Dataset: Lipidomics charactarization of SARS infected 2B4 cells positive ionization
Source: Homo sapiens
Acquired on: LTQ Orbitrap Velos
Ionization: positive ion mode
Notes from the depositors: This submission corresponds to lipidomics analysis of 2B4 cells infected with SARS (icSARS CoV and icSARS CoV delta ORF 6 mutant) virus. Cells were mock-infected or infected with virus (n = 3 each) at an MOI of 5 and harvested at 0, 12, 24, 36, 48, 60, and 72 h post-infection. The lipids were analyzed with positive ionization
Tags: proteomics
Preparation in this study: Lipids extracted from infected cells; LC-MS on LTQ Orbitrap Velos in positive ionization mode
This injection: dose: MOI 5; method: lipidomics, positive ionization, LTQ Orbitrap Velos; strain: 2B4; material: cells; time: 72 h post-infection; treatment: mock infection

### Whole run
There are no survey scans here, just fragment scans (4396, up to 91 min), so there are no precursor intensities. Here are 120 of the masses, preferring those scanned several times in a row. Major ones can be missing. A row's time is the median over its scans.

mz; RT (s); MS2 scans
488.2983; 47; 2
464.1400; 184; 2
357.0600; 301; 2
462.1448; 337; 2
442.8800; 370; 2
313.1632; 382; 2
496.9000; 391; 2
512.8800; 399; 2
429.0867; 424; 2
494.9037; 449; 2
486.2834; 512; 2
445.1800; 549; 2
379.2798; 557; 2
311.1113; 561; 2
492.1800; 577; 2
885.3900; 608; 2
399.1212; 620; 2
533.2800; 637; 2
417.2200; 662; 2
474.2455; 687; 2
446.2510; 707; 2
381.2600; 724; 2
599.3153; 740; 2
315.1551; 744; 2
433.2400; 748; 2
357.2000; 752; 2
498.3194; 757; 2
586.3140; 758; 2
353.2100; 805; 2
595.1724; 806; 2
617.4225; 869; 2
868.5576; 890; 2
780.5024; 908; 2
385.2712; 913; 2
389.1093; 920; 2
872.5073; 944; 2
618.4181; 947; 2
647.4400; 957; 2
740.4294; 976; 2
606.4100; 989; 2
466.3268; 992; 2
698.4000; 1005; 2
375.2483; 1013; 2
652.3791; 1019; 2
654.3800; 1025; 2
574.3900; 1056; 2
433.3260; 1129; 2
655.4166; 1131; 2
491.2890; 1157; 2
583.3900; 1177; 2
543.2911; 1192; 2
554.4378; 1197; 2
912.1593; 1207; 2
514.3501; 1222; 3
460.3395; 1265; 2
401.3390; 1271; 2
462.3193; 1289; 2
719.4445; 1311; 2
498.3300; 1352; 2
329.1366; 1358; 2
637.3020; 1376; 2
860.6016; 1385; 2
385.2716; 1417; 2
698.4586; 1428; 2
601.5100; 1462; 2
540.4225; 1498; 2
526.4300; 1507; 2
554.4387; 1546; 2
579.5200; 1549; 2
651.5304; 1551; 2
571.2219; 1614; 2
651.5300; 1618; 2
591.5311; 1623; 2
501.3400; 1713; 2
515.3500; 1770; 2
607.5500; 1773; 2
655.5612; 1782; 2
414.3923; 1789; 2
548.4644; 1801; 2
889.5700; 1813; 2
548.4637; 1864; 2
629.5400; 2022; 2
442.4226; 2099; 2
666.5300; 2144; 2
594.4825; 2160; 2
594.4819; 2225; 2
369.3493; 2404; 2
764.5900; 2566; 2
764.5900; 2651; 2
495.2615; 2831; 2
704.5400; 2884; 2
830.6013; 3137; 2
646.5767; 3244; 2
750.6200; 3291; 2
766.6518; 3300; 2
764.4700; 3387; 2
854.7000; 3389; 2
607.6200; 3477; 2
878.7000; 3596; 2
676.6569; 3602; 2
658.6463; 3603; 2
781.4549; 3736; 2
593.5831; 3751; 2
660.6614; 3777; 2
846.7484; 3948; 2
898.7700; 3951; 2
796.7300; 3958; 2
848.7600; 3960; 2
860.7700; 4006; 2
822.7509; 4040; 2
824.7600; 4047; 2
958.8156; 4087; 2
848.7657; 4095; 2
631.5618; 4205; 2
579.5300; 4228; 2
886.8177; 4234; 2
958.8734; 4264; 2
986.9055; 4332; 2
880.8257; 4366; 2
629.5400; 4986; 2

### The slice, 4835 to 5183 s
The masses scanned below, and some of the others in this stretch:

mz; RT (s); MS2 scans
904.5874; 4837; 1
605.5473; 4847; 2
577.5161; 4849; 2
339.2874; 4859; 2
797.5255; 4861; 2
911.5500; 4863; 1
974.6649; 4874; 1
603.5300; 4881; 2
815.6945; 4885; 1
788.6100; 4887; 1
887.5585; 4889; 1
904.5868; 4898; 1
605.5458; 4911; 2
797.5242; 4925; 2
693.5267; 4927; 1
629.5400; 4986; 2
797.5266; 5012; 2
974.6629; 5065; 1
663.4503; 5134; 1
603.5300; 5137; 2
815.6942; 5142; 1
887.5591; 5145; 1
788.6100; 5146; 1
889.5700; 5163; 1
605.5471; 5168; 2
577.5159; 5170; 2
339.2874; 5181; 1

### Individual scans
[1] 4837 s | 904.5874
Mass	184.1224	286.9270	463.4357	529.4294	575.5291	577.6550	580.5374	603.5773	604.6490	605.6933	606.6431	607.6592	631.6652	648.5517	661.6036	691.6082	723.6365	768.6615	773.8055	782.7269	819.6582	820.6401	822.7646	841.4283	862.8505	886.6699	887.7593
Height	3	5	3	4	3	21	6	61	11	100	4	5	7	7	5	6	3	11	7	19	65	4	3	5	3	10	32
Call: Tentative composition C47H87NO13P+. A better scan would help confirm this. Some main peaks are unassigned, so the spectrum may be mixed.

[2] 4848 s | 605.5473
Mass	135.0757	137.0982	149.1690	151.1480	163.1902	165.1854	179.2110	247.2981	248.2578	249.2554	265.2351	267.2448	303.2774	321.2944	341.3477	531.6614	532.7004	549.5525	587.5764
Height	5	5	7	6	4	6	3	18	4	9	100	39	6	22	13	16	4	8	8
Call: Composition C39H73O4+; not identified further. A better scan would help confirm this.

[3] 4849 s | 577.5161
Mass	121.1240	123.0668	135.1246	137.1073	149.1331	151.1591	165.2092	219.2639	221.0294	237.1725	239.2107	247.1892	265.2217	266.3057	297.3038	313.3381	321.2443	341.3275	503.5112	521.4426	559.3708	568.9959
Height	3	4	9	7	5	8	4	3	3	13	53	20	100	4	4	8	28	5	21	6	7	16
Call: Tentative composition C37H69O4+. A better scan would help confirm this.

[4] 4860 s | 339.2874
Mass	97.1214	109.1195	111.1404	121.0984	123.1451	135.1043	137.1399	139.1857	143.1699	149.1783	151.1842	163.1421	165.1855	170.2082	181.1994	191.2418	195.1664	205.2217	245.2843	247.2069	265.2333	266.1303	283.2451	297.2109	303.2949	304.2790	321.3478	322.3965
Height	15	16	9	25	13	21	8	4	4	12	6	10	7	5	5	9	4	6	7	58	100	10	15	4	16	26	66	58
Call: Composition C21H39O3+; not identified further. A better scan would help confirm this. Some main peaks are unassigned, so the spectrum may be mixed.

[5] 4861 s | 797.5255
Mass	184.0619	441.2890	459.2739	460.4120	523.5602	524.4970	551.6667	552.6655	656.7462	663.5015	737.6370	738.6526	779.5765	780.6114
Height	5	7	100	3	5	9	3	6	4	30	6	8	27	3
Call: Tentative composition C42H79NaO10P+. A better scan would help confirm this.

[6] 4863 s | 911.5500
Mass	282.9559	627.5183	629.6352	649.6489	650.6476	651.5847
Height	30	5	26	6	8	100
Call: Tentative composition C47H83NaO13P+. What was isolated is the M+2 isotope of that ion.

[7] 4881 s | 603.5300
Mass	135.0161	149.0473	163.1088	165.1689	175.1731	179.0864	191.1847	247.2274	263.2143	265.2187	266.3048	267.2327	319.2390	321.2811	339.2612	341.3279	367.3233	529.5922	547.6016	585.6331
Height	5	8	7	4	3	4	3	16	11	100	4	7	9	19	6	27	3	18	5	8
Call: Composition C39H71O4+; not identified further. A better scan would help confirm this.

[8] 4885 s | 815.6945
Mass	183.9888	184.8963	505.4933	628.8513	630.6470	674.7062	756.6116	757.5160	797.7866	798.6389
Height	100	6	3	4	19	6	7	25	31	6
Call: Tentative composition C47H96N2O6P+.

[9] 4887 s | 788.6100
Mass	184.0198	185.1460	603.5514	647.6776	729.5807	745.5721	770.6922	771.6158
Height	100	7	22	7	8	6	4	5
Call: Tentative composition C44H87NO8P+. A better scan would help confirm this.

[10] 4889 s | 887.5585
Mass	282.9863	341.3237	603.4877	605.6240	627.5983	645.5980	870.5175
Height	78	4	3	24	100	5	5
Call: Tentative composition C45H85NaO13P+. A better scan would help confirm this.

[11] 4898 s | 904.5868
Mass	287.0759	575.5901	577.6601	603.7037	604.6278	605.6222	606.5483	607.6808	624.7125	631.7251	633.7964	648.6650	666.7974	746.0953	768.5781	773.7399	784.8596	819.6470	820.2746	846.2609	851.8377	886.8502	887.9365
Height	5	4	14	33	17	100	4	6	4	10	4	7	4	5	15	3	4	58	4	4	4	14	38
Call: Tentatively the lipid PI 38:4 (C47H83O13P, [M+NH4]+).

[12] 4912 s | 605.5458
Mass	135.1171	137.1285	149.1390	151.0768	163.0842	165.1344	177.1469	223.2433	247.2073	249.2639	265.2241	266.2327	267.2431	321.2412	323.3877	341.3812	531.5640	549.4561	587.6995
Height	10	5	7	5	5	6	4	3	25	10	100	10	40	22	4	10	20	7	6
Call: Composition C39H73O4+; not identified further. A better scan would help confirm this.

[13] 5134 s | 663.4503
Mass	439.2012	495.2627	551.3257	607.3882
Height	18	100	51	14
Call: [M+H]+ of C42H63O4P; probably Tris(2,4-di-tert-butylphenyl)phosphate, CC(C)(C)c1ccc(OP(=O)(Oc2ccc(C(C)(C)C)cc2C(C)(C)C)Oc2ccc(C(C)(C)C)cc2C(C)(C)C)c(C(C)(C)C)c1 or a near isomer. (p = 0.75). Likely class: Organic phosphoric acids and derivatives.
Candidates for C42H63O4P [M+H]+, with the chance of each:
- Tris(2,4-di-tert-butylphenyl)phosphate, CC(C)(C)c1ccc(OP(=O)(Oc2ccc(C(C)(C)C)cc2C(C)(C)C)Oc2ccc(C(C)(C)C)cc2C(C)(C)C)c(C(C)(C)C)c1: 43%
- tris(3,5-ditert-butylphenyl) phosphate, CC(C)(C)c1cc(OP(=O)(Oc2cc(C(C)(C)C)cc(C(C)(C)C)c2)Oc2cc(C(C)(C)C)cc(C(C)(C)C)c2)cc(C(C)(C)C)c1: 4%
- something else: 53%
Peak assignments:
- 607.3882 C38H56O4P+ (loss of C4H8)
- 551.3257 C34H48O4P+
- 495.2627 C30H40O4P+
- 439.2012 C26H32O4P+

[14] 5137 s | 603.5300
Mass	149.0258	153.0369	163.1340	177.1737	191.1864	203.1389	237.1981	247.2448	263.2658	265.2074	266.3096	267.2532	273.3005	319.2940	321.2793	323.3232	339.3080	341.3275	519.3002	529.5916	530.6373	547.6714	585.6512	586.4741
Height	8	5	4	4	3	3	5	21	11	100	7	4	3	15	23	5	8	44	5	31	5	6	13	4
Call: Composition C39H71O4+; not identified further. A better scan would help confirm this. Some main peaks are unassigned, so the spectrum may be mixed.

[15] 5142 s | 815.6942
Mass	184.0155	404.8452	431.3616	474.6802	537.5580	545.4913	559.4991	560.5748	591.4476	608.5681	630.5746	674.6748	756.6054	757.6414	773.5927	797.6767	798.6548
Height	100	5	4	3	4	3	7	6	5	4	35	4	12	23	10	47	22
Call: Tentatively the lipid SM 42:1;O2 (C47H96N2O6P, [M]+). (p = 0.56).
Peak assignments:
- 757.6414 C45H90O6P+ (loss of C2H6N2)
- 591.4476 C31H64N2O6P+
- 560.5748 C38H74NO+
- 184.0155 C7H7NO3P+

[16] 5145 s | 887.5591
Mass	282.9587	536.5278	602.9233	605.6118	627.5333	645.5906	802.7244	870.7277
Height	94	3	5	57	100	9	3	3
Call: Tentative composition C47H84O13P+. A better scan would help confirm this.

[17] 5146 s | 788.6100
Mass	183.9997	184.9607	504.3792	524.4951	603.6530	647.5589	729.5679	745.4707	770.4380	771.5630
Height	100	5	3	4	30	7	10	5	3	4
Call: Tentatively the lipid PC 36:1 (C44H86NO8P, [M+H]+). A better scan would help confirm this. (p = 0.64).
Peak assignments:
- 647.5589 C41H75O5+
- 183.9997 C3H7NO6P+

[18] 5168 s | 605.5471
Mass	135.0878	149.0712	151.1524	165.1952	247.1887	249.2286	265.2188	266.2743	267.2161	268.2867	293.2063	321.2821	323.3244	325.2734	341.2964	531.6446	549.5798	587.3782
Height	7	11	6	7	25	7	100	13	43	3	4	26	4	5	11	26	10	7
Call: Composition C39H73O4+; not identified further. A better scan would help confirm this.

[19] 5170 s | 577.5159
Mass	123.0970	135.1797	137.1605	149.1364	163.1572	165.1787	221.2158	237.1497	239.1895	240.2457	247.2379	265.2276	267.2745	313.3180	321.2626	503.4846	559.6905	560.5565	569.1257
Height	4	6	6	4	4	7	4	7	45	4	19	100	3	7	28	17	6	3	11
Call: Tentative composition C37H69O4+. Some main peaks are unassigned, so the spectrum may be mixed.

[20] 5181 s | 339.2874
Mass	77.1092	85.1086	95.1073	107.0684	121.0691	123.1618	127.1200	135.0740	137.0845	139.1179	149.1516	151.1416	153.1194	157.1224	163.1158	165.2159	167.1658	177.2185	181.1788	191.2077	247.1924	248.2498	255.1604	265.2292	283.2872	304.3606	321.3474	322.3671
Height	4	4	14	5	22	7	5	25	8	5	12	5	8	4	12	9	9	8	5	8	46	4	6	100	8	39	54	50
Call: Composition C21H39O3+; not identified further. A better scan would help confirm this. Some main peaks are unassigned, so the spectrum may be mixed.

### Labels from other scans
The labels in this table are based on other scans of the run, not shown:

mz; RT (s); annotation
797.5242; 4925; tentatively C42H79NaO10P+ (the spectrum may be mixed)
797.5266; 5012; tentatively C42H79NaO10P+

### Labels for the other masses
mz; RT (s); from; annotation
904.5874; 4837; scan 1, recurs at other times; tentatively C47H87NO13P+ (the spectrum may be mixed) (perhaps background, or a peak's tail)
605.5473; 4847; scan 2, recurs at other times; probably C39H73O4+ (perhaps background, or a peak's tail)
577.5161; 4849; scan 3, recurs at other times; tentatively C37H69O4+ (perhaps background, or a peak's tail)
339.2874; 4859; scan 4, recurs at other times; probably C21H39O3+ (the spectrum may be mixed) (perhaps background, or a peak's tail)
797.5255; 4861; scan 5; tentatively C42H79NaO10P+
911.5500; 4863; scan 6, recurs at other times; perhaps an isotope peak of C47H83NaO13P+ (perhaps background, or a peak's tail)
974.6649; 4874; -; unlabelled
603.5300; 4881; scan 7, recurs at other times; probably C39H71O4+ (perhaps background, or a peak's tail)
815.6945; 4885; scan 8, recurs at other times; tentatively C47H96N2O6P+ (perhaps background, or a peak's tail)
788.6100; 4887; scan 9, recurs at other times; tentatively C44H87NO8P+ (perhaps background, or a peak's tail)
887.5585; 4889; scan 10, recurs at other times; tentatively C45H85NaO13P+ (perhaps background, or a peak's tail)
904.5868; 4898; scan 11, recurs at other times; tentatively PI 38:4, C47H83O13P [M+NH4]+ (perhaps background, or a peak's tail)
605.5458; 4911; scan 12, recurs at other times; probably C39H73O4+ (perhaps background, or a peak's tail)
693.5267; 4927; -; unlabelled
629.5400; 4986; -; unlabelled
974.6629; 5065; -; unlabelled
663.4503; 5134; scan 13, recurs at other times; likely Tris(2,4-di-tert-butylphenyl)phosphate or an isomer, C42H63O4P [M+H]+, usually a lab contaminant (perhaps background, or a peak's tail)
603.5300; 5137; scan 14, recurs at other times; probably C39H71O4+ (the spectrum may be mixed) (perhaps background, or a peak's tail)
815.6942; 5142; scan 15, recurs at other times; tentatively SM 42:1;O2, C47H96N2O6P [M]+ (perhaps background, or a peak's tail)
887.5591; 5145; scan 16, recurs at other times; tentatively C47H84O13P+ (perhaps background, or a peak's tail)
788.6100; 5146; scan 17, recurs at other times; tentatively PC 36:1, C44H86NO8P [M+H]+ (perhaps background, or a peak's tail)
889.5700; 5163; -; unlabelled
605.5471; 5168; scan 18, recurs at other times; probably C39H73O4+ (perhaps background, or a peak's tail)
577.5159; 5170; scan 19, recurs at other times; tentatively C37H69O4+ (the spectrum may be mixed) (perhaps background, or a peak's tail)
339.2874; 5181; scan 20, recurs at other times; probably C21H39O3+ (the spectrum may be mixed) (perhaps background, or a peak's tail)